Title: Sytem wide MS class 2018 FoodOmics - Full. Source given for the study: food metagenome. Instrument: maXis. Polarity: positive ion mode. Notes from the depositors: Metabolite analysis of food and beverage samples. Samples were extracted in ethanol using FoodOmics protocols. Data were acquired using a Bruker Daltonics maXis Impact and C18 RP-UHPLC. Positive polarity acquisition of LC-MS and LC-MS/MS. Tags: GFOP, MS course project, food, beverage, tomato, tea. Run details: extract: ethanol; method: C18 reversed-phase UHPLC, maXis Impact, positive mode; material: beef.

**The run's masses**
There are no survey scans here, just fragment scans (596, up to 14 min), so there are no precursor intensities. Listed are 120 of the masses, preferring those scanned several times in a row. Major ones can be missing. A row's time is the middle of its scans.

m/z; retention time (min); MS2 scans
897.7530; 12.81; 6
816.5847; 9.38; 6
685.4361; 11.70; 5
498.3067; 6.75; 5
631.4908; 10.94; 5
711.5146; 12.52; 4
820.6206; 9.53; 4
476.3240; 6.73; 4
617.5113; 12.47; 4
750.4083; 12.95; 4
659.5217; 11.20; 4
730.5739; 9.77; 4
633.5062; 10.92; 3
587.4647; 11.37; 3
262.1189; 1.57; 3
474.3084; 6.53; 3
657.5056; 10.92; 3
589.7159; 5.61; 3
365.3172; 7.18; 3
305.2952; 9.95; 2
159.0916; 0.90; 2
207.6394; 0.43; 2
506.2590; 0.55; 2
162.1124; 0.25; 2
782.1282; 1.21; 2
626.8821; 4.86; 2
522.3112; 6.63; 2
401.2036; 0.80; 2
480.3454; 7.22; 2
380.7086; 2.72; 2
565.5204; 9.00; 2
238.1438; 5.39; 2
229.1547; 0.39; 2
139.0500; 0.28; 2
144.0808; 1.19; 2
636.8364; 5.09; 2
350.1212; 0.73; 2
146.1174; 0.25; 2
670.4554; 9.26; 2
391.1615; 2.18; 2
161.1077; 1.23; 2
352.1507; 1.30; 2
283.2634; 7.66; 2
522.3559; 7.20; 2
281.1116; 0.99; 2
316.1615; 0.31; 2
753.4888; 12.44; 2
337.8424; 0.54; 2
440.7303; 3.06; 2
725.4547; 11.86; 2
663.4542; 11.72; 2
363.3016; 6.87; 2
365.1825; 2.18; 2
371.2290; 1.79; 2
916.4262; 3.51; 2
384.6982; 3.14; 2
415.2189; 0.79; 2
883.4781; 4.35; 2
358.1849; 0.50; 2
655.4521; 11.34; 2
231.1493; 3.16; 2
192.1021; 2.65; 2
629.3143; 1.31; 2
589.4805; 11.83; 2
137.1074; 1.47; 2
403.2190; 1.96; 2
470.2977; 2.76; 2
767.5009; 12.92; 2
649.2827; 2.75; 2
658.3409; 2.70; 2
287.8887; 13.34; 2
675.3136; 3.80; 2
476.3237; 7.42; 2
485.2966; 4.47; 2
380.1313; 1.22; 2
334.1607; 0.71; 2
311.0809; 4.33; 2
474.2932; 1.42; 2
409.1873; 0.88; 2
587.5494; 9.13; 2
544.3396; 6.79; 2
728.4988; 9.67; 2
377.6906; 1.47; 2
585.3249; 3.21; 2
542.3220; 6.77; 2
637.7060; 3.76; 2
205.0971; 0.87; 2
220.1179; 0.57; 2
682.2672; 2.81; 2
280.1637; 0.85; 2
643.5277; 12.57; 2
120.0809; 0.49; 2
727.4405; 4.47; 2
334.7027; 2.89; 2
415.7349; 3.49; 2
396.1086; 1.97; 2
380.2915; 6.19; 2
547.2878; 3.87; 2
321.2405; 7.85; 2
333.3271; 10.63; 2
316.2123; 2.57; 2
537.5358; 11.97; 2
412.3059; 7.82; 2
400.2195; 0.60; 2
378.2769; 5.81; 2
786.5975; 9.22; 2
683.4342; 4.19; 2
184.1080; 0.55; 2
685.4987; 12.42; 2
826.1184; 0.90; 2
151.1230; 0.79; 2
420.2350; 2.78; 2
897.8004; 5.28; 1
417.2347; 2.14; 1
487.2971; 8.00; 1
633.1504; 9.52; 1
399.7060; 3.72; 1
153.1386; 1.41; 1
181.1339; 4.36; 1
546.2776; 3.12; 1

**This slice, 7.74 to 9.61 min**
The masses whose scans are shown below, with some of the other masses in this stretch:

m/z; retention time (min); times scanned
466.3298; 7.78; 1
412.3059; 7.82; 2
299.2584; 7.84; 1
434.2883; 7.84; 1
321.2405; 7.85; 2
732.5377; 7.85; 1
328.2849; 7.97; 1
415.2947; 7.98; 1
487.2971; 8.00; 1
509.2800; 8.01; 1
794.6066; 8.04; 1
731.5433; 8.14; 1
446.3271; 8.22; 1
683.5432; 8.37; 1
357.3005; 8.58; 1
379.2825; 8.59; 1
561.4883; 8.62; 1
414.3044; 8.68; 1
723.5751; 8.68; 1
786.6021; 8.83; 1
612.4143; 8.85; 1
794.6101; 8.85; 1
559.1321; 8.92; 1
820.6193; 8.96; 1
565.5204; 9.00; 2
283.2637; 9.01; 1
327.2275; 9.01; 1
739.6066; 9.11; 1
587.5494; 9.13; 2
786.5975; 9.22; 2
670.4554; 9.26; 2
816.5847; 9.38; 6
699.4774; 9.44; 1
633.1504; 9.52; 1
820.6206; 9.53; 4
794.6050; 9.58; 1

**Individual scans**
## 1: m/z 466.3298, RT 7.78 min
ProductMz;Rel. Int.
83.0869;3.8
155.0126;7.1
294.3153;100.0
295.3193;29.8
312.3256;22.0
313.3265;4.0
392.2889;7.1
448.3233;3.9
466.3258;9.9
Ion C23H49NO6P+, likely [M+H]+ of C23H48NO6P; structure open. Confidence 0.98. Class: Glycerophospholipids.
Ranked candidates for C23H48NO6P [M+H]+:
CCCCCCCCC=CCCCCCCCCNCCOP(=O)(O)OCC(O)CO (in silico), p=0.09
something else, p=0.91

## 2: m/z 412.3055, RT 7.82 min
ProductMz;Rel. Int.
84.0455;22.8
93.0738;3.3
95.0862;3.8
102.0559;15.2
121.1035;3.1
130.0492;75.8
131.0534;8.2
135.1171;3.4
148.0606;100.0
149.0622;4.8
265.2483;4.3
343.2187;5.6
The ion is C23H42NO5+. Another ion of the same compound would help confirm this. Confidence 0.93.

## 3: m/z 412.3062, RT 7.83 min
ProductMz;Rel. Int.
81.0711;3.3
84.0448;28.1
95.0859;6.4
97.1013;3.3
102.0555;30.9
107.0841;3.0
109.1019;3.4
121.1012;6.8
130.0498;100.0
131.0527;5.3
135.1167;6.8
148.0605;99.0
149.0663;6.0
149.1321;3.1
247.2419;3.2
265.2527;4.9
Peaks explained: 148.0605 C5H10NO4+, 135.1167 C10H15+, 130.0498 C5H8NO3+, 121.1012 C9H13+, 102.0555 C4H8NO2+, 84.0448 C4H6NO+. A weak lead: FA 18:1 amide of glutamic acid, C23H41NO5, [M+H]+. Confidence 0.52.

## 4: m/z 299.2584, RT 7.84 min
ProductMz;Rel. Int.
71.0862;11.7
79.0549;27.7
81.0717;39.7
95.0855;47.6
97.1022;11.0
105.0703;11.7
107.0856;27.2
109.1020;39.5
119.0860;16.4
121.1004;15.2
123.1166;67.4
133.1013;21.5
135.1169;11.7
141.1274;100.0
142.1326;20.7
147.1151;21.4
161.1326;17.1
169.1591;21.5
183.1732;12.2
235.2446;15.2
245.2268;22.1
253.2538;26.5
Neutral losses: CH2O2 to 253.2538, 3 H2O to 245.2268. Tentatively 10-Oxooctadecanoic acid, CCCCCCCCC(=O)CCCCCCCCC(=O)O (C18H34O3, [M+H]+). Confidence 0.64. Class: Fatty Acyls.
Ranked candidates for C18H34O3 [M+H]+:
10-Oxooctadecanoic acid, CCCCCCCCC(=O)CCCCCCCCC(=O)O, p=0.64
something else, p=0.36

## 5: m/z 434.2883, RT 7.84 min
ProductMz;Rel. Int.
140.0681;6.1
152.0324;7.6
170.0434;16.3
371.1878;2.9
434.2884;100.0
Appears at about the same time as scan 3, and the two masses fit one molecule, C23H41NO5, as [M+H]+ there and [M+Na]+ here. That would make the ion C23H41NNaO5+.

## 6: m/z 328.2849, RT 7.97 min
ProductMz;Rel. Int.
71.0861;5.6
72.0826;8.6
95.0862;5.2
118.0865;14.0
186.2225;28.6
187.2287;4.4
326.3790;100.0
Ion C19H38NO3+, likely [M+H]+ of C19H37NO3; structure open. Some main peaks are unassigned, so the spectrum may be mixed.

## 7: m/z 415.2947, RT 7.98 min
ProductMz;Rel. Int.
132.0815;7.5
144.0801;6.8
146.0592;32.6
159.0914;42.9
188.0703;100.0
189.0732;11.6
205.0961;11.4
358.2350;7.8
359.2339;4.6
[M+H]+ of Trp-C14:0 (C25H38N2O3); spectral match. CCCCCCCCCCCCCC(=O)NC(Cc1c[nH]c2ccccc12)C(=O)O Branching and double-bond position are not determined by this spectrum.

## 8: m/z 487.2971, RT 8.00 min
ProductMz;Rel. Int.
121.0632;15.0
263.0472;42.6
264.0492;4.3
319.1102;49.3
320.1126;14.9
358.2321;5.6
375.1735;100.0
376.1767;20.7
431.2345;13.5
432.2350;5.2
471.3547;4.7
Neutral losses: C4H8 to 431.2345. Tentatively CC(C)(C)c1cc2c(c(C(C)(C)C)c1)OP(=O)(O)Oc1c(cc(C(C)(C)C)cc1C(C)(C)C)C2 (C29H43O4P, [M+H]+). Confidence 0.57. Class: Organic phosphoric acids and derivatives.
Ranked candidates for C29H43O4P [M+H]+:
CC(C)(C)c1cc2c(c(C(C)(C)C)c1)OP(=O)(O)Oc1c(cc(C(C)(C)C)cc1C(C)(C)C)C2, p=0.57
something else, p=0.43

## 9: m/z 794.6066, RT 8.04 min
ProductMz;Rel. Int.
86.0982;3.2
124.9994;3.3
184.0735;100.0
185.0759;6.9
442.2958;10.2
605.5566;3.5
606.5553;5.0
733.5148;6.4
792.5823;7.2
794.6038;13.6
Lipid: PC O-38:5 (C46H84NO7P, [M+H]+).

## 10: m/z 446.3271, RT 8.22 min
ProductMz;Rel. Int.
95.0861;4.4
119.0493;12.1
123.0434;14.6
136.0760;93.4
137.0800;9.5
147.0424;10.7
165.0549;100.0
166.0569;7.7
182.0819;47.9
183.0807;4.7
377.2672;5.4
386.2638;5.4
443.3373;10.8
Assigned product ions: 165.0549 C9H9O3+, 136.0760 C8H10NO+. The ion is C27H44NO4+. Confidence 1.00. Class: Carboxylic acids and derivatives.

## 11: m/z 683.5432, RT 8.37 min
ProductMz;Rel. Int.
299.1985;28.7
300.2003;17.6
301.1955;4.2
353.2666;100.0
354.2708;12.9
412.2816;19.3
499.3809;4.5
Best ion formula, uncertain: C38H76NaO8+. Confidence 0.82.

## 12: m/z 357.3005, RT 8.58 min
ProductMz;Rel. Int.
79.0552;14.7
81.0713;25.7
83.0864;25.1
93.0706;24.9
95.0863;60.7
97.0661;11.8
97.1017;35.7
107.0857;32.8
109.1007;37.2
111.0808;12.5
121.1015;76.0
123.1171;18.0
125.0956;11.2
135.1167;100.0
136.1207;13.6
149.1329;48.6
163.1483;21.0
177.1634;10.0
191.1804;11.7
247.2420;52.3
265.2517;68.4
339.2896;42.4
Assigned product ions: 135.1167 C10H15+, 121.1015 C9H13+. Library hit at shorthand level: MG 18:1 | C21H40O4 | [M+H]+. Class: monoacylglycerol.

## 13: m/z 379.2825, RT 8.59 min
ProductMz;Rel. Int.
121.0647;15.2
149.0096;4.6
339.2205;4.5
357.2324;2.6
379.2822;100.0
Comes out with scan 12, and together they fit one molecule, C21H40O4, as [M+H]+ there and [M+Na]+ here. The ion is then C21H40NaO4+.

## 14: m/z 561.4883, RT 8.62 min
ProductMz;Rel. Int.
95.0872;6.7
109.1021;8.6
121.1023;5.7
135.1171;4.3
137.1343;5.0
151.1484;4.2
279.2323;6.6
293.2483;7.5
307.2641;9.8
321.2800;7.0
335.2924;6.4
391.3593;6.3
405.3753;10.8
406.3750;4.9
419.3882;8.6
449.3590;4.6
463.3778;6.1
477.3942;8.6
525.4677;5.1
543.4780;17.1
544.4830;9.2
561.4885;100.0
Neutral losses: H2O to 543.4780, 2 H2O to 525.4677. The ion is C36H65O4+. This scan alone may not settle the call. Confidence 0.97.

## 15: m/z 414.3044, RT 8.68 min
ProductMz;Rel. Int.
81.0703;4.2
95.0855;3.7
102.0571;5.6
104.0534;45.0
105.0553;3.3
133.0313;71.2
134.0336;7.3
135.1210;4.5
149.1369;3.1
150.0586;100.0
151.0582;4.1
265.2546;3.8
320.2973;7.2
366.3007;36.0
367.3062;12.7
Lipid FA 18:1 amide of methionine (C23H43NO3S, [M+H]+), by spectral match. Double-bond position and branching are not determined. Class: N-acyl amide.

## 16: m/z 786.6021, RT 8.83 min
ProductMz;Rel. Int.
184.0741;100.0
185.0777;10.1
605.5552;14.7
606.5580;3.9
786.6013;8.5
Lipid: PC 36:2 (C44H84NO8P, [M+H]+).

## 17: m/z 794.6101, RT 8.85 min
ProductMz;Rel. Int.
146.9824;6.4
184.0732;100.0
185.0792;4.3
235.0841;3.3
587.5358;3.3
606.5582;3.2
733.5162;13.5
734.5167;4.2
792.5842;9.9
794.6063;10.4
Best ion formula, uncertain: C46H85NO7P+. Confidence 0.63. Class: Glycerophospholipids.

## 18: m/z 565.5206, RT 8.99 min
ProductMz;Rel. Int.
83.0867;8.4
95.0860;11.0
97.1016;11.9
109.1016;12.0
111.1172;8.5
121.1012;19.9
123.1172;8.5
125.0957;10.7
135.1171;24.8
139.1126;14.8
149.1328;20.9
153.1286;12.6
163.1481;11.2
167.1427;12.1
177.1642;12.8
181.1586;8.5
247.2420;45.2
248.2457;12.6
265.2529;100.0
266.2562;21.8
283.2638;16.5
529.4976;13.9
Fragment formulas: 265.2529 C18H33O+, 247.2420 C18H31+. The ion is C36H69O4+. Confidence 1.00. Class: Fatty Acyls.

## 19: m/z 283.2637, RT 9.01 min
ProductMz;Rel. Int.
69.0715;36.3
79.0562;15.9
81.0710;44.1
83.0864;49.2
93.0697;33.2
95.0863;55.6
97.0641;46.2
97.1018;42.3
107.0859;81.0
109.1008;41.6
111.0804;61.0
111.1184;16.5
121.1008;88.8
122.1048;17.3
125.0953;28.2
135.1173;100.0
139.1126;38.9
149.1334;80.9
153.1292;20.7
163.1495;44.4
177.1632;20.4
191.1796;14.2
Ion C18H35O2+, likely [M+H]+ of C18H34O2; structure open. Confidence 0.86. Class: Fatty Acyls.

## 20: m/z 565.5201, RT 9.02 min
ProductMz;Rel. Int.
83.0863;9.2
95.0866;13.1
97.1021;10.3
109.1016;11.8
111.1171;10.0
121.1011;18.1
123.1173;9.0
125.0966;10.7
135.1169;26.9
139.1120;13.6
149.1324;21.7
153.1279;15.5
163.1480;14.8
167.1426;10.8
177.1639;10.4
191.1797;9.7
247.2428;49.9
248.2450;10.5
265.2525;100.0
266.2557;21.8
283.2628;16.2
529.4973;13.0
Elutes with scan 19, and together they fit one molecule, C18H34O2, as [M+H]+ there and [2M+H]+ here. So this ion is probably C36H69O4+.

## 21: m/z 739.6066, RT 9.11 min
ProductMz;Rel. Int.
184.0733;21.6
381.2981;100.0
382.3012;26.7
The ion is C42H84NaO8+. Confidence 0.96.

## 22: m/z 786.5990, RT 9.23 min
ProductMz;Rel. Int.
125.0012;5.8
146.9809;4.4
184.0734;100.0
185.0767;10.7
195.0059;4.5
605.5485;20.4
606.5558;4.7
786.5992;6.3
The ion is C44H85NO8P+. Confidence 0.98. Class: Glycerophospholipids.

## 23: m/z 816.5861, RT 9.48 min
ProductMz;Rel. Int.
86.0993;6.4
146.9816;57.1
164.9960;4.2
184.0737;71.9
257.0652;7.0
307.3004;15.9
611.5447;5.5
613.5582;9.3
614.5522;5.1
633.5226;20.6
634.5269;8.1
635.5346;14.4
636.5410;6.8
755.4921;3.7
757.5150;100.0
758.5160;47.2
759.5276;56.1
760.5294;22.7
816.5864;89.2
Neutral losses: C3H9N to 757.5150. Best ion formula, uncertain: C46H84NNaO7P+. Confidence 0.66. Class: Glycerophospholipids.

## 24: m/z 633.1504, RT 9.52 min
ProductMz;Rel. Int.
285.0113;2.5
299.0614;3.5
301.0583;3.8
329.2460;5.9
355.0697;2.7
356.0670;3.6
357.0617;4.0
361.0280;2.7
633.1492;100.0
Reads as siloxane background ion. This scan alone may not settle the call. Confidence 0.93.

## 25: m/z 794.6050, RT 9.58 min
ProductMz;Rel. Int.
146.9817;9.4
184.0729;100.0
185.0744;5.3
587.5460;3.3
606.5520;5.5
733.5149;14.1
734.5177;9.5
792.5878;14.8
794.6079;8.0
Ion C46H85NO7P+, likely [M+H]+ of C46H84NO7P; structure open. Confidence 0.92. Class: Glycerophospholipids. This scan alone may not settle the call.

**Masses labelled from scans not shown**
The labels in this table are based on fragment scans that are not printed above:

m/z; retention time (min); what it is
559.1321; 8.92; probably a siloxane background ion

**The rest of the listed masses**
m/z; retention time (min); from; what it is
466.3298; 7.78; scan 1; probably C23H48NO6P [M+H]+
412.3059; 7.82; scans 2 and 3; tentatively FA 18:1 amide of glutamic acid, C23H41NO5 [M+H]+
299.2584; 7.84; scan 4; tentatively 10-Oxooctadecanoic acid, C18H34O3 [M+H]+
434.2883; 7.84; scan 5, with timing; probably [M+Na]+ of the molecule that gives 412.3059 (tentatively FA 18:1 amide of glutamic acid)
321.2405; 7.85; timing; probably [M+Na]+ of the molecule that gives 299.2584 (tentatively 10-Oxooctadecanoic acid)
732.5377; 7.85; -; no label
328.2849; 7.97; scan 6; probably C19H37NO3 [M+H]+ (the spectrum may be mixed)
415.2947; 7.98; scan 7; putatively Trp-C14:0 or an isomer, C25H38N2O3 [M+H]+
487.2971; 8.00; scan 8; tentatively CC(C)(C)c1cc2c(c(C(C)(C)C)c1)OP(=O)(O)Oc1c(cc(C(C)(C)C)cc1C(C)(C)C)C2, C29H43O4P [M+H]+, usually a lab contaminant
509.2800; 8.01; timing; probably [M+Na]+ of the molecule that gives 487.2971 (C29H43O4P), usually a lab contaminant
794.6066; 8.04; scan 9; PC O-38:5, C46H84NO7P [M+H]+
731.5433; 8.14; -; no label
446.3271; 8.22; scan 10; C27H44NO4+
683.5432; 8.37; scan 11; tentatively C38H76NaO8+
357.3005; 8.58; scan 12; putatively MG 18:1, C21H40O4 [M+H]+
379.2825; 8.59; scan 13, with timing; probably [M+Na]+ of the molecule that gives 357.3005 (putatively MG 18:1)
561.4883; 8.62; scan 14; probably C36H65O4+
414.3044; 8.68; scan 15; putatively FA 18:1 amide of methionine, C23H43NO3S [M+H]+
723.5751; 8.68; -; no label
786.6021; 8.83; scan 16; PC 36:2, C44H84NO8P [M+H]+
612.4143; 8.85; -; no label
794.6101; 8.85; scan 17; tentatively C46H85NO7P+
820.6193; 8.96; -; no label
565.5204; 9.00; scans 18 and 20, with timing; probably [2M+H]+ of the molecule that gives 283.2637 (C18H34O2)
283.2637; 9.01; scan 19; probably C18H34O2 [M+H]+
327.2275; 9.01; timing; probably [M+2Na-H]+ of the molecule that gives 283.2637 (C18H34O2)
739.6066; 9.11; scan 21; C42H84NaO8+
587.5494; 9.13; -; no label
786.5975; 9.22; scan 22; C44H85NO8P+
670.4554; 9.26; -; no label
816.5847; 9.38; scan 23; tentatively C46H84NNaO7P+
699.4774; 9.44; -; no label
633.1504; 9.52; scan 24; probably a siloxane background ion
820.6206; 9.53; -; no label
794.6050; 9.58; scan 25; probably C46H84NO7P [M+H]+

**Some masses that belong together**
- At 7.82 min, 2 masses probably come from one molecule, tentatively FA 18:1 amide of glutamic acid (C23H41NO5): 412.3059 [M+H]+ and 434.2883 [M+Na]+.
- At 7.84 min, 2 masses probably come from one molecule, tentatively 10-Oxooctadecanoic acid (C18H34O3): 299.2584 [M+H]+ and 321.2405 [M+Na]+.
- At 8.00 min, 2 masses probably come from one molecule, tentatively CC(C)(C)c1cc2c(c(C(C)(C)C)c1)OP(=O)(O)Oc1c(cc(C(C)(C)C)cc1C(C)(C)C)C2 (C29H43O4P), usually a lab contaminant: 487.2971 [M+H]+ and 509.2800 [M+Na]+.
- At 8.58 min, 2 masses probably come from one molecule, putatively MG 18:1 (C21H40O4): 357.3005 [M+H]+ and 379.2825 [M+Na]+.
- At 9.01 min, 3 masses probably come from one molecule, C18H34O2: 283.2637 [M+H]+, 327.2275 [M+2Na-H]+ and 565.5204 [2M+H]+.